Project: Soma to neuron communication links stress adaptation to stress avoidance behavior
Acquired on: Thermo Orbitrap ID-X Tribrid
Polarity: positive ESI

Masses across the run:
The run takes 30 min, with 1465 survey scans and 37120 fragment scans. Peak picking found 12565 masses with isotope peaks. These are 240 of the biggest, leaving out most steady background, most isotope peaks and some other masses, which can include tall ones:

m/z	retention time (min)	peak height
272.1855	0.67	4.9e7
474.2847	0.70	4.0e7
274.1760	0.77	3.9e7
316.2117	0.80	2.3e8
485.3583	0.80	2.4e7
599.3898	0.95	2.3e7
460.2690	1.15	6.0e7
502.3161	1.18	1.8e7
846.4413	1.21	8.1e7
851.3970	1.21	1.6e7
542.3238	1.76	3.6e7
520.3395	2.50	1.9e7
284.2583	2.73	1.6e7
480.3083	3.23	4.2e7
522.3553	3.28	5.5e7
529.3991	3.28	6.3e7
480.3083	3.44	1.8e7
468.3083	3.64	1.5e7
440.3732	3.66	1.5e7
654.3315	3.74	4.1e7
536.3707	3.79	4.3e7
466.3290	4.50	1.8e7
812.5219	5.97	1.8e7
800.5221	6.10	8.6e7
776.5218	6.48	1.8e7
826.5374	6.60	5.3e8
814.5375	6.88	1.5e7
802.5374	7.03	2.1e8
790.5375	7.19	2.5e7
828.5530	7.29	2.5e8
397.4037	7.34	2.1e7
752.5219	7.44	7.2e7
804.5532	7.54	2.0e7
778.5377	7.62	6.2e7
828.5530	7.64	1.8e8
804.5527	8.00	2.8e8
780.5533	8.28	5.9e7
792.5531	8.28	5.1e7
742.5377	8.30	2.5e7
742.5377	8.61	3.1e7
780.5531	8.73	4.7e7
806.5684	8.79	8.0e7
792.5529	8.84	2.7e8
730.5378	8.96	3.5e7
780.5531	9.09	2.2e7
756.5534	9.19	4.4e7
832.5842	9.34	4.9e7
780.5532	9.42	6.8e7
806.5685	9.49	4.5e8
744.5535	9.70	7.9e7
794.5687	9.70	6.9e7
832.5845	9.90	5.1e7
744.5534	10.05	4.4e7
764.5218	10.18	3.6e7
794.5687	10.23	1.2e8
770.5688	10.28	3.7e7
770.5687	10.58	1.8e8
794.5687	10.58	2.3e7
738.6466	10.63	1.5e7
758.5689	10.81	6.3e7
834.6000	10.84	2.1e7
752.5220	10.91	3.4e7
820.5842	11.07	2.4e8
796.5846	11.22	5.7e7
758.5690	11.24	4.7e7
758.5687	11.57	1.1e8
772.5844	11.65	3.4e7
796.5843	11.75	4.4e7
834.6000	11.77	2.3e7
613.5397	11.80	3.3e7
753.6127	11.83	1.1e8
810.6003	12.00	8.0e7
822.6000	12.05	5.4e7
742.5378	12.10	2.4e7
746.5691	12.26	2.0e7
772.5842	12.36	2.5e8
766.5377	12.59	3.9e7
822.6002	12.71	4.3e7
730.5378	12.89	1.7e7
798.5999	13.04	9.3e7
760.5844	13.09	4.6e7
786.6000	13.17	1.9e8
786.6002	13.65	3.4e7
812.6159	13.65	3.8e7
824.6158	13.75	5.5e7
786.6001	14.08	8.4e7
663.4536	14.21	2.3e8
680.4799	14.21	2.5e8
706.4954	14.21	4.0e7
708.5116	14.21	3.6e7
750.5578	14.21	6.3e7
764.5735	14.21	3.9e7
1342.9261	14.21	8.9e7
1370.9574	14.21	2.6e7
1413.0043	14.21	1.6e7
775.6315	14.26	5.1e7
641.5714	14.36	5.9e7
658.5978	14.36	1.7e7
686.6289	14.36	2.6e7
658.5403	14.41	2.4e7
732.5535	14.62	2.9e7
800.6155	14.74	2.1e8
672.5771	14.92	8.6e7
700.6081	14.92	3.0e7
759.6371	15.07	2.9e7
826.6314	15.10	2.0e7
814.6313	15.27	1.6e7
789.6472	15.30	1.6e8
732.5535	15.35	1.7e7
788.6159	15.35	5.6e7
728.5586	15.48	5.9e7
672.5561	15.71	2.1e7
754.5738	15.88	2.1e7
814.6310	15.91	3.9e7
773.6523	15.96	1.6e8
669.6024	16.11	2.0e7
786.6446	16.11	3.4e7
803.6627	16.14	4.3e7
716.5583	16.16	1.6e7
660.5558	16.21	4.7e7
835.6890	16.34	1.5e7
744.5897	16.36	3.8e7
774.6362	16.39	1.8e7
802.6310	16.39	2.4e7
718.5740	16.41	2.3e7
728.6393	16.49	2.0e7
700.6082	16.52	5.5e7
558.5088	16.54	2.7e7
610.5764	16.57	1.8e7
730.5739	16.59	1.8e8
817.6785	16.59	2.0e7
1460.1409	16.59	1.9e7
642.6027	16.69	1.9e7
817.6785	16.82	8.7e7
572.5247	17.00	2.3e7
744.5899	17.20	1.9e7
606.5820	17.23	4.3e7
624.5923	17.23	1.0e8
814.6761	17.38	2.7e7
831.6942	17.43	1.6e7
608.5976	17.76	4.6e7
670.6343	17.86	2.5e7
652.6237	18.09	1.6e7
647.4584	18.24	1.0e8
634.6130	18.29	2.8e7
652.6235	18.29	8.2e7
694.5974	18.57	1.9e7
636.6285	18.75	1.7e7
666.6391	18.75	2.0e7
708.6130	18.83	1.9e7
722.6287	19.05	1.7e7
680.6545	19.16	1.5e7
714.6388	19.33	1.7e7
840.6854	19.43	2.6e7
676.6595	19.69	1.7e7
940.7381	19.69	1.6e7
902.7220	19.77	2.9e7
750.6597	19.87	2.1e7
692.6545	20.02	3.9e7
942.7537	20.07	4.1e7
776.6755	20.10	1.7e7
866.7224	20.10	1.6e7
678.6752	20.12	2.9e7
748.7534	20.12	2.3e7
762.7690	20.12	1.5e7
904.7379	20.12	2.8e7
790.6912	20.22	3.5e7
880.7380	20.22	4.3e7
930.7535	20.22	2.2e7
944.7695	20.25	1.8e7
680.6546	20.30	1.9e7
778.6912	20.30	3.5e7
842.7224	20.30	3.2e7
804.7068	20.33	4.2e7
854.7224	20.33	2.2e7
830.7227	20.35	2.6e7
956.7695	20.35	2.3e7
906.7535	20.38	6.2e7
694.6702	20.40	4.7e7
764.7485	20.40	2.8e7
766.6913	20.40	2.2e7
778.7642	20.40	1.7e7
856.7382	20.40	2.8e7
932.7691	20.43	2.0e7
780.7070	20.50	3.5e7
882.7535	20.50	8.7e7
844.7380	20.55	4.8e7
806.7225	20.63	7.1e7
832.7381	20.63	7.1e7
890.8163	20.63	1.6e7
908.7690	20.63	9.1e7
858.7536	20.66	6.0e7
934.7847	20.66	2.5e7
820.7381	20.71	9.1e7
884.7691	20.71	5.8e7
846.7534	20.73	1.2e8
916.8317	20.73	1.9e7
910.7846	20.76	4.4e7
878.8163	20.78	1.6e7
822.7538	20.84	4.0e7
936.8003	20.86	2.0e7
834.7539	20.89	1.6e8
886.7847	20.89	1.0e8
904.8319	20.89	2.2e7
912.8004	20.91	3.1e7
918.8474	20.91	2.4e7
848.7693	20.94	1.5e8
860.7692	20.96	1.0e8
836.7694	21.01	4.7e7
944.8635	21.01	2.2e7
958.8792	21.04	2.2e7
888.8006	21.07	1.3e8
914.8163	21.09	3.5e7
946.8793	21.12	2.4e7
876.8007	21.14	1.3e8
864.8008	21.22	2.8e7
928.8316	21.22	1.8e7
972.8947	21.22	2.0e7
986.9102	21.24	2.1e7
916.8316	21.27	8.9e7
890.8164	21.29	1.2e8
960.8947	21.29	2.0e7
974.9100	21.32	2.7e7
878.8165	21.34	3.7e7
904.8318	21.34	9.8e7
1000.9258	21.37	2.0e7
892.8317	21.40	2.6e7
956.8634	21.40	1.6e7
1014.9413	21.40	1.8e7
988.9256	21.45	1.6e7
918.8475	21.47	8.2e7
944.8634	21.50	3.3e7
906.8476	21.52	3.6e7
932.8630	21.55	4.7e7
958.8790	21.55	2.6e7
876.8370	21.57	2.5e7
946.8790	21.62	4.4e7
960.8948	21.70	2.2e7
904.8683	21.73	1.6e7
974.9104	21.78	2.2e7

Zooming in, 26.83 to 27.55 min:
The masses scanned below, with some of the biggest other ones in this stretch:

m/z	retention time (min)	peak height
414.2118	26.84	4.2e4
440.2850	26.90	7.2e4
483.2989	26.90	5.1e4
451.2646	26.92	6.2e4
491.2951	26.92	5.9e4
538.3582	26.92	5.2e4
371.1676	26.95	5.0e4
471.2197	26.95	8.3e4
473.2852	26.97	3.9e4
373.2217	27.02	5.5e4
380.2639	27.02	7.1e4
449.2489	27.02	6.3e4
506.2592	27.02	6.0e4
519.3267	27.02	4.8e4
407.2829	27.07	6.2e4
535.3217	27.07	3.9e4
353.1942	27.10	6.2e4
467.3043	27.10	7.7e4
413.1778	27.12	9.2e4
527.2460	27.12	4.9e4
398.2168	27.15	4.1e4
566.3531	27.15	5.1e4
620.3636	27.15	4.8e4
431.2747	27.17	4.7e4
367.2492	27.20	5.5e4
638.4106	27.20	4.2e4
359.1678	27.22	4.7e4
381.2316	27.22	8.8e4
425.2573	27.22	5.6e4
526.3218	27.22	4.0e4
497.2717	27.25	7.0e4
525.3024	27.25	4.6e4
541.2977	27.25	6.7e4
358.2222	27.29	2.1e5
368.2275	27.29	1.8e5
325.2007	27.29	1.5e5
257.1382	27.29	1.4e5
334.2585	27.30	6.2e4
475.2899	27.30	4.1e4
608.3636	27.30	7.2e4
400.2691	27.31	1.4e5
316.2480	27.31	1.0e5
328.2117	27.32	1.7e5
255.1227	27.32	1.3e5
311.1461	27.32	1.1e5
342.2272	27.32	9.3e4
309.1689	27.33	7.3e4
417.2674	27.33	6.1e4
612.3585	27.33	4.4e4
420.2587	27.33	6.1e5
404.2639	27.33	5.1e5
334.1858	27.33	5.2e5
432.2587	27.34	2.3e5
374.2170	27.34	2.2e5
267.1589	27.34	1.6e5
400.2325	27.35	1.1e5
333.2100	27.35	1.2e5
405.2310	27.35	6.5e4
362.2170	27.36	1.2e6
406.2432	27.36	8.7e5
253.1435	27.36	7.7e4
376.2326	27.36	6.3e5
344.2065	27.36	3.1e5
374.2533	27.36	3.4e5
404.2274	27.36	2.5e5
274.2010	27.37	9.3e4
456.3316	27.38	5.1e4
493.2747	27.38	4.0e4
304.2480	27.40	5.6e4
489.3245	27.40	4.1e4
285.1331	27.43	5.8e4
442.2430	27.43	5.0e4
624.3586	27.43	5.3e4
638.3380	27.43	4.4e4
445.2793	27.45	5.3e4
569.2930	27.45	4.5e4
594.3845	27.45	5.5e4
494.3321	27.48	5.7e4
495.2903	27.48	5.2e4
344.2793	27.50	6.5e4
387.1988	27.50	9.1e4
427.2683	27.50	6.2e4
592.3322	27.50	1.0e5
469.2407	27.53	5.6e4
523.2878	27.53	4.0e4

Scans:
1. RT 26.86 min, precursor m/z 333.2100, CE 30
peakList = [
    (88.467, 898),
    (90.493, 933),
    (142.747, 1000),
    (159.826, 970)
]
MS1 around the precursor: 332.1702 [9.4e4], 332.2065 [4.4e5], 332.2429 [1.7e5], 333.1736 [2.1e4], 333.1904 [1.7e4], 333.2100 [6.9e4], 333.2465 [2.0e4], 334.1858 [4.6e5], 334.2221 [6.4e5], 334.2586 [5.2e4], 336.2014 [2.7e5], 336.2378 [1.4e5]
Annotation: Best ion formula, uncertain: C16H30NO6+. The selected precursor is its M+1 isotope peak.

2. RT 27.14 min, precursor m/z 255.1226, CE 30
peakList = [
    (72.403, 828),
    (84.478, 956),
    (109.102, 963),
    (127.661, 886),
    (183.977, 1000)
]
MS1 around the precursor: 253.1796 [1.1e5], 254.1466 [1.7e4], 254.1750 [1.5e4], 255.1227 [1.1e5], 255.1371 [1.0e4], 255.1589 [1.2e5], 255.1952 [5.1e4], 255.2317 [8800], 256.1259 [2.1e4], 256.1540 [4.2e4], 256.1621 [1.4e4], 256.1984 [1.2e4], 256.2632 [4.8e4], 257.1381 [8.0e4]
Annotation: Best ion formula, uncertain: C13H19O5+. This ion alone may not settle the call. Much of the strong signal is not assigned to this ion. The spectrum may be mixed.

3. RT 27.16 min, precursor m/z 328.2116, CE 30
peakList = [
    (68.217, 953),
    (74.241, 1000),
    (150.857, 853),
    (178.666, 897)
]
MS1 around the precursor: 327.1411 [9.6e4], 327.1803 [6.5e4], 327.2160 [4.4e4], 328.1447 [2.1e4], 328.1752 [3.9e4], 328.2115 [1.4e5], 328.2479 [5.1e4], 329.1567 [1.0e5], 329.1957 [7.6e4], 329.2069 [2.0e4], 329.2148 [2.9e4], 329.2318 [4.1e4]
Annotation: Best ion formula, uncertain: C17H30NO5+. A better scan would help confirm this. Much of the strong signal is not assigned to this ion. The spectrum may be mixed.

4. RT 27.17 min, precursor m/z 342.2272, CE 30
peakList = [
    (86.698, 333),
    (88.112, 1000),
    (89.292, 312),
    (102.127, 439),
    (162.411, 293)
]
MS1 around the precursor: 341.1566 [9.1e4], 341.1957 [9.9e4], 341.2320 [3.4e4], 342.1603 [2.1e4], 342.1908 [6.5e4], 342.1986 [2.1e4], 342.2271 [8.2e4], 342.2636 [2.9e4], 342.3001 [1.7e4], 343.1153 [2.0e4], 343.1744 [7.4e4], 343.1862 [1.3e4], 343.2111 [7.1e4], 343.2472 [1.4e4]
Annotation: Best ion formula, uncertain: C18H32NO5+. A better scan would help confirm this. Estimated probability 0.88. The spectrum may be mixed.
Peak assignments:
  102.127 = C6H16N+
  88.112 = C5H14N+

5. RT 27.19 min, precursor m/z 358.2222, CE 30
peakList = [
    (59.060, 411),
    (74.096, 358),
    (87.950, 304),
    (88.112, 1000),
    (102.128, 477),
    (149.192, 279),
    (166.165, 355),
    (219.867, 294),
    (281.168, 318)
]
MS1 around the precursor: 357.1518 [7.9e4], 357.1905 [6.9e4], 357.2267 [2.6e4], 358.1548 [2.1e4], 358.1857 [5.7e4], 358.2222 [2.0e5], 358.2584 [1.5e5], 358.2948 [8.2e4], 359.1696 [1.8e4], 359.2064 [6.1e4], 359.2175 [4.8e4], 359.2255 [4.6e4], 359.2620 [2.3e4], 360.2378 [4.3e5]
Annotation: Best ion formula, uncertain: C18H32NO6+. A better scan would help confirm this. Much of the strong signal is not assigned to this ion. The spectrum may be mixed.

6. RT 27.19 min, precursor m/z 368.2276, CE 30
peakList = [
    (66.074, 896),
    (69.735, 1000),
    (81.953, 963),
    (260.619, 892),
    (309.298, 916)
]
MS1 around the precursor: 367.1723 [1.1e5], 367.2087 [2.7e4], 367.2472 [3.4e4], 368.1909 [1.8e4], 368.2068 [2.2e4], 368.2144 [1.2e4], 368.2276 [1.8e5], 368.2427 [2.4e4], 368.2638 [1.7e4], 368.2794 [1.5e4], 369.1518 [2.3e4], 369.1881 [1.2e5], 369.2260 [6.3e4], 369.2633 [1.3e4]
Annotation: Best ion formula, uncertain: C16H34NO8+. This ion alone may not settle the call. Much of the strong signal is not assigned to this ion.

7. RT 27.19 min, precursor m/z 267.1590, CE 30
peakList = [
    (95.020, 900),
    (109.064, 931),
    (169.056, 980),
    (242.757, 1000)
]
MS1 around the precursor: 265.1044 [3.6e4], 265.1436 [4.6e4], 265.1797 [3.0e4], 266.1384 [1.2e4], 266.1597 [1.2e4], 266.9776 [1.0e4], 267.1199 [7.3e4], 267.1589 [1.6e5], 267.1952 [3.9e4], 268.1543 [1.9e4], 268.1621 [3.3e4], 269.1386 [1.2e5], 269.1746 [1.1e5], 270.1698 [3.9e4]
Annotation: Best ion formula, uncertain: C15H23O4+.

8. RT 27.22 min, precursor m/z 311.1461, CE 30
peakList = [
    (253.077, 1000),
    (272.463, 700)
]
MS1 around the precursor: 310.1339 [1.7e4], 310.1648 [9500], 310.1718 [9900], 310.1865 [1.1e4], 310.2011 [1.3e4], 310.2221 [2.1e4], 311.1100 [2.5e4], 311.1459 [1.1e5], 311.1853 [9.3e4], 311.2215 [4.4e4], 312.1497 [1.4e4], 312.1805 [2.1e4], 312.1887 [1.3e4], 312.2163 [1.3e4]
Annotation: Best ion formula, uncertain: C14H24NaO6+. This ion alone may not settle the call. Much of the strong signal is not assigned to this ion. The spectrum may be mixed.

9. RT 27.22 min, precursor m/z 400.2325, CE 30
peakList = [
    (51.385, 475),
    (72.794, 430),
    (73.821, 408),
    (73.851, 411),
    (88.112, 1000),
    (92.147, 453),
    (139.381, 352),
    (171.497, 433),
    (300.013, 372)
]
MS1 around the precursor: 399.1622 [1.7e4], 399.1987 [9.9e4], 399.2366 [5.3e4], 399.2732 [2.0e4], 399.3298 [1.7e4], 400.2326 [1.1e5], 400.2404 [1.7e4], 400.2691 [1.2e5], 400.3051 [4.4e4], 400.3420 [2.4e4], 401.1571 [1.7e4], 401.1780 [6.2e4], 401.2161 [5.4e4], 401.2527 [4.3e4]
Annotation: Best ion formula, uncertain: C20H34NO7+. A better scan would help confirm this. Much of the strong signal is not assigned to this ion. The spectrum may be mixed.

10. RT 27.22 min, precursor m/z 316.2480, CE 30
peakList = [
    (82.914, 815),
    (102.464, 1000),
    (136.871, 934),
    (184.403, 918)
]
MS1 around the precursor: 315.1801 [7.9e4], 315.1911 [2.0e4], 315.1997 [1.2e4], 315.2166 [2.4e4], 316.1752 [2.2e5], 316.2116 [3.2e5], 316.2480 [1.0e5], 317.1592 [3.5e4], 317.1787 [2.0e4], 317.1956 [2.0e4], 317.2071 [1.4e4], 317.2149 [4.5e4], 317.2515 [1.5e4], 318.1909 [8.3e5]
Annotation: Best ion formula, uncertain: C17H34NO4+. A better scan would help confirm this. Much of the strong signal is not assigned to this ion. The spectrum may be mixed.

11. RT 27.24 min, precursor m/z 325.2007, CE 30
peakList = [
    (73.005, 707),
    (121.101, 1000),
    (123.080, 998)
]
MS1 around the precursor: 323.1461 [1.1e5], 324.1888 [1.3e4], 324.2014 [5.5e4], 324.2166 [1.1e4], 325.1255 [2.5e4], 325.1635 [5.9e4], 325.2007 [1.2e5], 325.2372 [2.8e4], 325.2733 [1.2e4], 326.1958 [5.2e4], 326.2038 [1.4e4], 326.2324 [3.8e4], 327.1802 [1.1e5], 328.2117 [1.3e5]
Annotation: Best ion formula, uncertain: C18H29O5+. This ion alone may not settle the call. Estimated probability 0.81. The spectrum may be mixed.
Peak assignments:
  123.080 = C8H11O+
  121.101 = C9H13+

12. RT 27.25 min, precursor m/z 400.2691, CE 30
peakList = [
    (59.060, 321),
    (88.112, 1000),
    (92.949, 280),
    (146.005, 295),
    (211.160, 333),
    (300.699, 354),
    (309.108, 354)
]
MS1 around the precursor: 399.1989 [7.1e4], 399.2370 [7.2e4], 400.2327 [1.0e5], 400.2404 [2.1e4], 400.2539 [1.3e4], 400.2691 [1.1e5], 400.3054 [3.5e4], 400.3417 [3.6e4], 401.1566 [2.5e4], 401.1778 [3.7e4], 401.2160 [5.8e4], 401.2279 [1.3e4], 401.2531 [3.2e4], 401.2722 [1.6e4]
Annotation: Best ion formula, uncertain: C21H38NO6+. A better scan would help confirm this. Much of the strong signal is not assigned to this ion. The spectrum may be mixed.

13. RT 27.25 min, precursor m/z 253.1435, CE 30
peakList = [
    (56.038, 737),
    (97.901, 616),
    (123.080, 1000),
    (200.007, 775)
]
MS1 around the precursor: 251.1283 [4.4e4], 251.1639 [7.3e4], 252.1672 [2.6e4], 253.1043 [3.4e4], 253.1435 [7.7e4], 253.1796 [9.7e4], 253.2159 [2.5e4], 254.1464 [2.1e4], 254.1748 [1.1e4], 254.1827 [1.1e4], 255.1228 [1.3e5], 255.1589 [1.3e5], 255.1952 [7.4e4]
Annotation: Best ion formula, uncertain: C14H21O4+. A better scan would help confirm this. Much of the strong signal is not assigned to this ion. The spectrum may be mixed.

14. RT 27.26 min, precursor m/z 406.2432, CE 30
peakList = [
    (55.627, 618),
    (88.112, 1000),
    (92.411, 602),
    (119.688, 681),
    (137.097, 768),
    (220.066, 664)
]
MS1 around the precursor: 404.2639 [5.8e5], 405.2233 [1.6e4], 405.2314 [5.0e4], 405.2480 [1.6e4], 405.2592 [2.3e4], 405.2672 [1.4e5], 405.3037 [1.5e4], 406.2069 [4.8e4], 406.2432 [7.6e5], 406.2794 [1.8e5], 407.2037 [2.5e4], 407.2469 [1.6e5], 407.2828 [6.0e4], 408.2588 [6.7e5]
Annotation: Best ion formula, uncertain: C19H36NO8+. A better scan would help confirm this. Much of the strong signal is not assigned to this ion.

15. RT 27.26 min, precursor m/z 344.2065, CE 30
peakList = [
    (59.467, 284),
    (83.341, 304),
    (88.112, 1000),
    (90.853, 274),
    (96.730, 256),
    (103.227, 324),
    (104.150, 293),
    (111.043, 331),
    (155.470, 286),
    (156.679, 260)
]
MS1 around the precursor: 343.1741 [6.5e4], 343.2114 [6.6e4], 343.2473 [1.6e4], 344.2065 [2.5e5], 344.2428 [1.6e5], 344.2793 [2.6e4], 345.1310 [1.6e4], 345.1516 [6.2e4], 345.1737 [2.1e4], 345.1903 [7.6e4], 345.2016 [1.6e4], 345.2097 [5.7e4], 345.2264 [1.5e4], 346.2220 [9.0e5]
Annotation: Best ion formula, uncertain: C17H30NO6+. Much of the strong signal is not assigned to this ion.

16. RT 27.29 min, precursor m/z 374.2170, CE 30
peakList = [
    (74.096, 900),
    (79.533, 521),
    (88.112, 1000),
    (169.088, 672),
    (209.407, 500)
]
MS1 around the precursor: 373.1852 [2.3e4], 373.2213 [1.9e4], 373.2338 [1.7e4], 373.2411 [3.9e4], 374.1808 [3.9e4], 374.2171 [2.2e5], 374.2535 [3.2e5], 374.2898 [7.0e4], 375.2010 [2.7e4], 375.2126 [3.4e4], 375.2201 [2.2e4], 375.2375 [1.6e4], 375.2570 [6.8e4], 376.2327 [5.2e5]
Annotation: Best ion formula, uncertain: C18H32NO7+. A better scan would help confirm this. Estimated probability 0.80. The spectrum may be mixed.
Peak assignments:
  169.088 = C12H11N+•
  88.112 = C5H14N+
  74.096 = C4H12N+

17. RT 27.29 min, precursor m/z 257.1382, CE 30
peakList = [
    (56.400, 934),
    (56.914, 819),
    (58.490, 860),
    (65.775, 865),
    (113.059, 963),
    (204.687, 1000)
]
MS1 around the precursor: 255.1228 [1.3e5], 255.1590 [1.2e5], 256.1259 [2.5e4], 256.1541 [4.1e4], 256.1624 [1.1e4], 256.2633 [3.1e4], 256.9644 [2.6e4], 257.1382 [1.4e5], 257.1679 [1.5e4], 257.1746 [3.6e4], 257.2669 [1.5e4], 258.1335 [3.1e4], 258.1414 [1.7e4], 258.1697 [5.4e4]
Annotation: The ion is C13H21O5+. This ion alone may not settle the call. Much of the strong signal is not assigned to this ion.

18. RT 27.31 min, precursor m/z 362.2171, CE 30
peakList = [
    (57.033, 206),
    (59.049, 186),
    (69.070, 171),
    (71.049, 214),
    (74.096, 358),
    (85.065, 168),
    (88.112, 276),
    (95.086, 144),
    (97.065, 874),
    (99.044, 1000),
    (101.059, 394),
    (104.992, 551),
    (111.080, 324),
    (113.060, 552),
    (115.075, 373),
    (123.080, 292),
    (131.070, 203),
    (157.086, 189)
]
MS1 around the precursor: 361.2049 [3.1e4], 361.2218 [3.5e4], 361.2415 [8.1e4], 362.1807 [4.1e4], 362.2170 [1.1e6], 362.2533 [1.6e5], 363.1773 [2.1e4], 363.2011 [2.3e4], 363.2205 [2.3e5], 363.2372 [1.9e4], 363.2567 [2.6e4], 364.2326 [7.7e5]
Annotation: Best ion formula, uncertain: C17H32NO7+. Estimated probability 0.59.
Peak assignments:
  157.086 = C8H13O3+
  131.070 = C6H11O3+
  123.080 = C8H11O+
  115.075 = C6H11O2+
  113.060 = C6H9O2+
  111.080 = C7H11O+
  101.059 = C5H9O2+
  99.044 = C5H7O2+
  97.065 = C6H9O+
  95.086 = C7H11+
  85.065 = C5H9O+
  71.049 = C4H7O+
  69.070 = C5H9+
  59.049 = C3H7O+
  57.033 = C3H5O+

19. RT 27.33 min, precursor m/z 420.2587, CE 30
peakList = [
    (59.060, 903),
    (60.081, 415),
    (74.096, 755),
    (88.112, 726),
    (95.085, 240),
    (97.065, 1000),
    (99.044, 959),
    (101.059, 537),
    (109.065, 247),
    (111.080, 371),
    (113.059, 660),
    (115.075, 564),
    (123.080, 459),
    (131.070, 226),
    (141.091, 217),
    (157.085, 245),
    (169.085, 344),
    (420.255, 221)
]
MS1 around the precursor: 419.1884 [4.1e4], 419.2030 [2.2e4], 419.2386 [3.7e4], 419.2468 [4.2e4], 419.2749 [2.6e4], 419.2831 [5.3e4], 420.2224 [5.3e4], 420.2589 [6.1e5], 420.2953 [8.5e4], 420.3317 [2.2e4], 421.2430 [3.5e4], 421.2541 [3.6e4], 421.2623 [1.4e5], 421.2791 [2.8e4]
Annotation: Best ion formula, uncertain: C20H38NO8+. Estimated probability 0.88.
Peak assignments:
  420.255 = C20H38NO8+ (precursor)
  169.085 = C9H13O3+
  157.085 = C8H13O3+
  141.091 = C8H13O2+
  131.070 = C6H11O3+
  123.080 = C8H11O+
  115.075 = C6H11O2+
  113.059 = C6H9O2+
  111.080 = C7H11O+
  109.065 = C7H9O+
  101.059 = C5H9O2+
  99.044 = C5H7O2+
  97.065 = C6H9O+
  95.085 = C7H11+

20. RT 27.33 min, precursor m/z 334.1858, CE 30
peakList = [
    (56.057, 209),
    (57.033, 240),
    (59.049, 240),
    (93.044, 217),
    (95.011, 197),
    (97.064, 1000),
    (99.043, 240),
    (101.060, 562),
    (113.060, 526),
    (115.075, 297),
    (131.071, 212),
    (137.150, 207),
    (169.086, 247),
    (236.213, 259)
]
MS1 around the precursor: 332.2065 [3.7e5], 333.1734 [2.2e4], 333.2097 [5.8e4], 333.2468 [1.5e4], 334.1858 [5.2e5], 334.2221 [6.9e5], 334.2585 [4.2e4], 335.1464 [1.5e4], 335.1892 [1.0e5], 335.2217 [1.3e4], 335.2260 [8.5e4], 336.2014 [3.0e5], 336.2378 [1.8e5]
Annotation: Likely formula C15H24O7 ([M+NH4]+, ion C15H28NO7+). Estimated probability 0.76. The spectrum may be mixed.
Peak assignments:
  169.086 = C9H13O3+ loss of C6H15NO4
  131.071 = C6H11O3+
  115.075 = C6H11O2+
  113.060 = C6H9O2+
  101.060 = C5H9O2+
  99.043 = C5H7O2+
  97.064 = C6H9O+
  59.049 = C3H7O+
  57.033 = C3H5O+

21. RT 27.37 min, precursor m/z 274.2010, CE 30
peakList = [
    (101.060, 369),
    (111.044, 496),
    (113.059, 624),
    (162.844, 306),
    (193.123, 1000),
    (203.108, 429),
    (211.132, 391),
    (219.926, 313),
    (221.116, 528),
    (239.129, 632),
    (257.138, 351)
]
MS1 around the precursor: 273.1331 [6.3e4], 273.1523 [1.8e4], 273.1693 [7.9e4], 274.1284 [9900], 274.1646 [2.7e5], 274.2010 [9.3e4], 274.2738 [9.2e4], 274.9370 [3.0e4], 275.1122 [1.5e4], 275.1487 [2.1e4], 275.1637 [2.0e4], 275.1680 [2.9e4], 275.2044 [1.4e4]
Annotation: Best ion formula, uncertain: C14H28NO4+. Estimated probability 0.81. The spectrum may be mixed.
Peak assignments:
  211.132 = C12H19O3+
  193.123 = C12H17O2+
  113.059 = C6H9O2+ loss of C8H19NO2
  111.044 = C6H7O2+
  101.060 = C5H9O2+ loss of C9H19NO2

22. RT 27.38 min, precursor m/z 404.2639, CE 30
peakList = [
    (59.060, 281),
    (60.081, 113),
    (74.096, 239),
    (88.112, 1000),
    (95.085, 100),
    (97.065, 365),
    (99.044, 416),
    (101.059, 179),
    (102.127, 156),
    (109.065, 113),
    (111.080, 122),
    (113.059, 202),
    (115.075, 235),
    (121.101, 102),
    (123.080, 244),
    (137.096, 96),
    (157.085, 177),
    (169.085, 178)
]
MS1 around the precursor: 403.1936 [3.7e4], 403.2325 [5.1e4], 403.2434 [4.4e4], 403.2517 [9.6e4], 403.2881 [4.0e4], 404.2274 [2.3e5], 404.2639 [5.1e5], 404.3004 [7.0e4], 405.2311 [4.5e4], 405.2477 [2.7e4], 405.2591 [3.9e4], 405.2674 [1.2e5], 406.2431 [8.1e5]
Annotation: Best ion formula, uncertain: C20H38NO7+. A better scan would help confirm this. Estimated probability 0.86.
Peak assignments:
  169.085 = C9H13O3+
  157.085 = C8H13O3+
  137.096 = C9H13O+
  123.080 = C8H11O+
  121.101 = C9H13+
  115.075 = C6H11O2+
  113.059 = C6H9O2+
  111.080 = C7H11O+
  109.065 = C7H9O+
  102.127 = C6H16N+
  101.059 = C5H9O2+
  99.044 = C5H7O2+
  97.065 = C6H9O+
  95.085 = C7H11+
  88.112 = C5H14N+
  74.096 = C4H12N+
  60.081 = C3H10N+

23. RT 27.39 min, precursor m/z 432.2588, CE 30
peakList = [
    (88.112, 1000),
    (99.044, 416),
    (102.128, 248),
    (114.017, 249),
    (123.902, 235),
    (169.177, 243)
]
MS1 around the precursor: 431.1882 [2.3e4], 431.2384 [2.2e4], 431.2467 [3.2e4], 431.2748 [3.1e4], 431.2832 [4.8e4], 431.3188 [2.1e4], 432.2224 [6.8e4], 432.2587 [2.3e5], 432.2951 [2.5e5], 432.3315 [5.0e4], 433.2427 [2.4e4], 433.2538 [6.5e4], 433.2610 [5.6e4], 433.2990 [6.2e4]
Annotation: Best ion formula, uncertain: C21H38NO8+. A better scan would help confirm this. Estimated probability 0.76. The spectrum may be mixed.
Peak assignments:
  114.017 = C4H4NO3+
  102.128 = C6H16N+
  99.044 = C5H7O2+
  88.112 = C5H14N+

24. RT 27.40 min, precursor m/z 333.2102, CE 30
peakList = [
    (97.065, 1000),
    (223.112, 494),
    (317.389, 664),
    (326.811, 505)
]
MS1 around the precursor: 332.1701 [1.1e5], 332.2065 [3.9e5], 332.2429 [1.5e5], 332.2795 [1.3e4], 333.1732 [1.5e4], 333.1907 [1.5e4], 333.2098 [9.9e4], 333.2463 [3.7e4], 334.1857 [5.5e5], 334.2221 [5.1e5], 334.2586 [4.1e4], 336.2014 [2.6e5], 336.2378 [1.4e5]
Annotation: Best ion formula, uncertain: C16H30NO6+. The selected precursor is its M+1 isotope peak.

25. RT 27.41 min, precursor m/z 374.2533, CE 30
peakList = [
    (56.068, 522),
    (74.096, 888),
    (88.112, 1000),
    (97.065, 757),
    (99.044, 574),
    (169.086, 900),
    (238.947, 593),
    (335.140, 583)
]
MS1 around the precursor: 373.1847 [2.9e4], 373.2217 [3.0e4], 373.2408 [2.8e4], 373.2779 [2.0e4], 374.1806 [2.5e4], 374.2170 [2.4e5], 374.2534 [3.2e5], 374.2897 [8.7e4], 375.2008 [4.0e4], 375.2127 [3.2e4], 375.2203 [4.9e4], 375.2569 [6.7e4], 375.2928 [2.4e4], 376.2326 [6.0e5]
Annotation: Best ion formula, uncertain: C19H36NO6+. Estimated probability 0.65. The spectrum may be mixed.
Peak assignments:
  169.086 = C9H13O3+
  99.044 = C5H7O2+
  97.065 = C6H9O+
  88.112 = C5H14N+
  74.096 = C4H12N+

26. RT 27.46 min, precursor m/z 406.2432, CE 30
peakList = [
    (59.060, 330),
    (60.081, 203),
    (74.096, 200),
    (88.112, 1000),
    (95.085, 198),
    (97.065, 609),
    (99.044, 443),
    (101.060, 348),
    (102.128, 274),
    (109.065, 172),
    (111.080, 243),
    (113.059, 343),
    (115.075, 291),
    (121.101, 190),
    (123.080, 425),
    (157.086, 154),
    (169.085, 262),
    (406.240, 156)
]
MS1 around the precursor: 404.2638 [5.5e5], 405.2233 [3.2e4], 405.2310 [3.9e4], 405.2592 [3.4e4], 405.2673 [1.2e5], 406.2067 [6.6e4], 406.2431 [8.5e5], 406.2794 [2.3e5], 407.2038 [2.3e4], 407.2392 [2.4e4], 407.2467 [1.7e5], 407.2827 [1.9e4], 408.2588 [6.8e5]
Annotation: Best ion formula, uncertain: C19H36NO8+. Estimated probability 0.76.
Peak assignments:
  406.240 = C19H36NO8+ (precursor)
  169.085 = C9H13O3+
  157.086 = C8H13O3+
  123.080 = C8H11O+
  121.101 = C9H13+
  115.075 = C6H11O2+
  113.059 = C6H9O2+
  111.080 = C7H11O+
  109.065 = C7H9O+
  101.060 = C5H9O2+
  99.044 = C5H7O2+
  97.065 = C6H9O+
  95.085 = C7H11+

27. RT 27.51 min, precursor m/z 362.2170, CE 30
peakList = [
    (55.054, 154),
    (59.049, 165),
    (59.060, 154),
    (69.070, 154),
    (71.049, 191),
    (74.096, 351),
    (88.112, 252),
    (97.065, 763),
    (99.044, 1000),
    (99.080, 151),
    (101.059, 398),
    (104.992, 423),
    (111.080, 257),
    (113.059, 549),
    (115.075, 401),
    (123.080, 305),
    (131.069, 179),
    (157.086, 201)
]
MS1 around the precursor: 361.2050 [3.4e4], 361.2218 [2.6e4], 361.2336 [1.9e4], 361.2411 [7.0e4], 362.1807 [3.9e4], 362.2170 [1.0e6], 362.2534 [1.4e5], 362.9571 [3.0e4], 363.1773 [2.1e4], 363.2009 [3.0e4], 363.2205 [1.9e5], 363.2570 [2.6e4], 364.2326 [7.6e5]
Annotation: Best ion formula, uncertain: C17H32NO7+. Estimated probability 0.59.
Peak assignments:
  157.086 = C8H13O3+
  131.069 = C6H11O3+
  123.080 = C8H11O+
  115.075 = C6H11O2+
  113.059 = C6H9O2+
  111.080 = C7H11O+
  101.059 = C5H9O2+
  99.080 = C6H11O+
  99.044 = C5H7O2+
  97.065 = C6H9O+
  71.049 = C4H7O+
  69.070 = C5H9+
  59.049 = C3H7O+
  55.054 = C4H7+

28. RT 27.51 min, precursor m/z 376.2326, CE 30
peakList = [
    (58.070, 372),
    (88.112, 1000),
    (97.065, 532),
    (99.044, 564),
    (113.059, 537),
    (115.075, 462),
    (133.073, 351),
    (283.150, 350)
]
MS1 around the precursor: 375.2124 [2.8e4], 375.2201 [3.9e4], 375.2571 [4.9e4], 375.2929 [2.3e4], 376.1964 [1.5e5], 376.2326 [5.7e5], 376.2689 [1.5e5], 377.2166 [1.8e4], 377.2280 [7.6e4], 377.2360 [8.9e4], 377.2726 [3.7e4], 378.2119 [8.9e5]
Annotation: Best ion formula, uncertain: C18H34NO7+. Estimated probability 0.67.
Peak assignments:
  115.075 = C6H11O2+
  113.059 = C6H9O2+
  99.044 = C5H7O2+
  97.065 = C6H9O+
  88.112 = C5H14N+

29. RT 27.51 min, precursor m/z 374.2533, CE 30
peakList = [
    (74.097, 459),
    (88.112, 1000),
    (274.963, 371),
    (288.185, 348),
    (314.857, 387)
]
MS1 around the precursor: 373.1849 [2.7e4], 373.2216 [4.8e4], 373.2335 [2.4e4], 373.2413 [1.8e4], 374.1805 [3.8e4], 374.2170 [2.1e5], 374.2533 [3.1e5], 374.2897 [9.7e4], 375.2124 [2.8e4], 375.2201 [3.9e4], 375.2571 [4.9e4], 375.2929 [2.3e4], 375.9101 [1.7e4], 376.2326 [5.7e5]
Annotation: Best ion formula, uncertain: C19H36NO6+. A better scan would help confirm this. Estimated probability 0.84. The spectrum may be mixed.
Peak assignments:
  88.112 = C5H14N+
  74.097 = C4H12N+

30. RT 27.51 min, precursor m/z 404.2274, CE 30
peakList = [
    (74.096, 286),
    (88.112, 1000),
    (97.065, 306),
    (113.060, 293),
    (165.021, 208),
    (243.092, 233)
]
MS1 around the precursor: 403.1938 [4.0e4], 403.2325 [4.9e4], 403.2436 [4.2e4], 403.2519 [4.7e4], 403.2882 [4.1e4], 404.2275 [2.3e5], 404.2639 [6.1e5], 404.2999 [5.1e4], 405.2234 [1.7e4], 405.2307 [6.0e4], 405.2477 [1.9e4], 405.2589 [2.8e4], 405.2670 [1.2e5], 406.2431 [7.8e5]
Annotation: Best ion formula, uncertain: C19H34NO8+. Estimated probability 0.54. The spectrum may be mixed.
Peak assignments:
  113.060 = C6H9O2+
  97.065 = C6H9O+
  88.112 = C5H14N+
  74.096 = C4H12N+

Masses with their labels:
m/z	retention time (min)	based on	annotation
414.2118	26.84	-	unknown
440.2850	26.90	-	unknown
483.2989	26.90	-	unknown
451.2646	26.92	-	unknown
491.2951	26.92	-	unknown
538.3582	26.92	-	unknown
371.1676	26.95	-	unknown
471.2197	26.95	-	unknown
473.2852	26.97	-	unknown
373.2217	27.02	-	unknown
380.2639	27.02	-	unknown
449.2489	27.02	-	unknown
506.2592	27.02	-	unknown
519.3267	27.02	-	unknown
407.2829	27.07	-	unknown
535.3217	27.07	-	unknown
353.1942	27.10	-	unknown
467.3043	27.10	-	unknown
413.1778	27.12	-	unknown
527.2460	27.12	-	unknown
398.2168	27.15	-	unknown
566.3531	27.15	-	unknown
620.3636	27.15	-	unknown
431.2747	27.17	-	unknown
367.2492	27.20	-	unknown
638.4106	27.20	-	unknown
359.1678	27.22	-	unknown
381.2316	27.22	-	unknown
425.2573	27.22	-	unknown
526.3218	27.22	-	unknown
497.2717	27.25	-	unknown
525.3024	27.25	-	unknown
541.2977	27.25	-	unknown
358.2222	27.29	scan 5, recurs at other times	tentatively C18H32NO6+ (the spectrum may be mixed) (perhaps background, or a peak's tail)
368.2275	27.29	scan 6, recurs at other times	tentatively C16H34NO8+ (the spectrum may be mixed) (perhaps background, or a peak's tail)
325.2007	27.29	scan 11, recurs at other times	tentatively C18H29O5+ (the spectrum may be mixed) (perhaps background, or a peak's tail)
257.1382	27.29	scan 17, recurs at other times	probably C13H21O5+ (the spectrum may be mixed) (perhaps background, or a peak's tail)
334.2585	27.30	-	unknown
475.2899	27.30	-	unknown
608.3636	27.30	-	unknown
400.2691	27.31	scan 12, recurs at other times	tentatively C21H38NO6+ (the spectrum may be mixed) (perhaps background, or a peak's tail)
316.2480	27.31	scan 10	tentatively C17H34NO4+ (the spectrum may be mixed)
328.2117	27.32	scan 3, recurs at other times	tentatively C17H30NO5+ (the spectrum may be mixed) (perhaps background, or a peak's tail)
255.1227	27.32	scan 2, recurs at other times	tentatively C13H19O5+ (the spectrum may be mixed) (perhaps background, or a peak's tail)
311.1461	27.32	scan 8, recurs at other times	tentatively C14H24NaO6+ (the spectrum may be mixed) (perhaps background, or a peak's tail)
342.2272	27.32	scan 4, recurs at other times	tentatively C18H32NO5+ (the spectrum may be mixed) (perhaps background, or a peak's tail)
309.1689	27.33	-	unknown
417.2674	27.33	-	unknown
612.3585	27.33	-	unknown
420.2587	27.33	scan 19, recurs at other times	tentatively C20H38NO8+ (perhaps background, or a peak's tail)
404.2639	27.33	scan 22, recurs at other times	tentatively C20H38NO7+ (perhaps background, or a peak's tail)
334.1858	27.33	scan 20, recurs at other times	probably C15H24O7 [M+NH4]+ (the spectrum may be mixed) (perhaps background, or a peak's tail)
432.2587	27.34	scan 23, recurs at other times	tentatively C21H38NO8+ (the spectrum may be mixed) (perhaps background, or a peak's tail)
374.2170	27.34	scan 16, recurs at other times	tentatively C18H32NO7+ (the spectrum may be mixed) (perhaps background, or a peak's tail)
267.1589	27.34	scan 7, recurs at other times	tentatively C15H23O4+ (perhaps background, or a peak's tail)
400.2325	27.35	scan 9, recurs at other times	tentatively C20H34NO7+ (the spectrum may be mixed) (perhaps background, or a peak's tail)
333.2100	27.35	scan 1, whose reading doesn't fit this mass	unknown
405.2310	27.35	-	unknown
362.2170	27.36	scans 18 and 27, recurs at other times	tentatively C17H32NO7+ (perhaps background, or a peak's tail)
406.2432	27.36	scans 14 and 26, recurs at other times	tentatively C19H36NO8+ (the spectrum may be mixed) (perhaps background, or a peak's tail)
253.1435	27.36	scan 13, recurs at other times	tentatively C14H21O4+ (the spectrum may be mixed) (perhaps background, or a peak's tail)
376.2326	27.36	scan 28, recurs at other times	tentatively C18H34NO7+ (perhaps background, or a peak's tail)
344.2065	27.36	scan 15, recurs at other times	tentatively C17H30NO6+ (the spectrum may be mixed) (perhaps background, or a peak's tail)
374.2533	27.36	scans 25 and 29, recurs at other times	tentatively C19H36NO6+ (the spectrum may be mixed) (perhaps background, or a peak's tail)
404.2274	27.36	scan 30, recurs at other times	tentatively C19H34NO8+ (the spectrum may be mixed) (perhaps background, or a peak's tail)
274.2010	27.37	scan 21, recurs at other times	tentatively C14H28NO4+ (the spectrum may be mixed) (perhaps background, or a peak's tail)
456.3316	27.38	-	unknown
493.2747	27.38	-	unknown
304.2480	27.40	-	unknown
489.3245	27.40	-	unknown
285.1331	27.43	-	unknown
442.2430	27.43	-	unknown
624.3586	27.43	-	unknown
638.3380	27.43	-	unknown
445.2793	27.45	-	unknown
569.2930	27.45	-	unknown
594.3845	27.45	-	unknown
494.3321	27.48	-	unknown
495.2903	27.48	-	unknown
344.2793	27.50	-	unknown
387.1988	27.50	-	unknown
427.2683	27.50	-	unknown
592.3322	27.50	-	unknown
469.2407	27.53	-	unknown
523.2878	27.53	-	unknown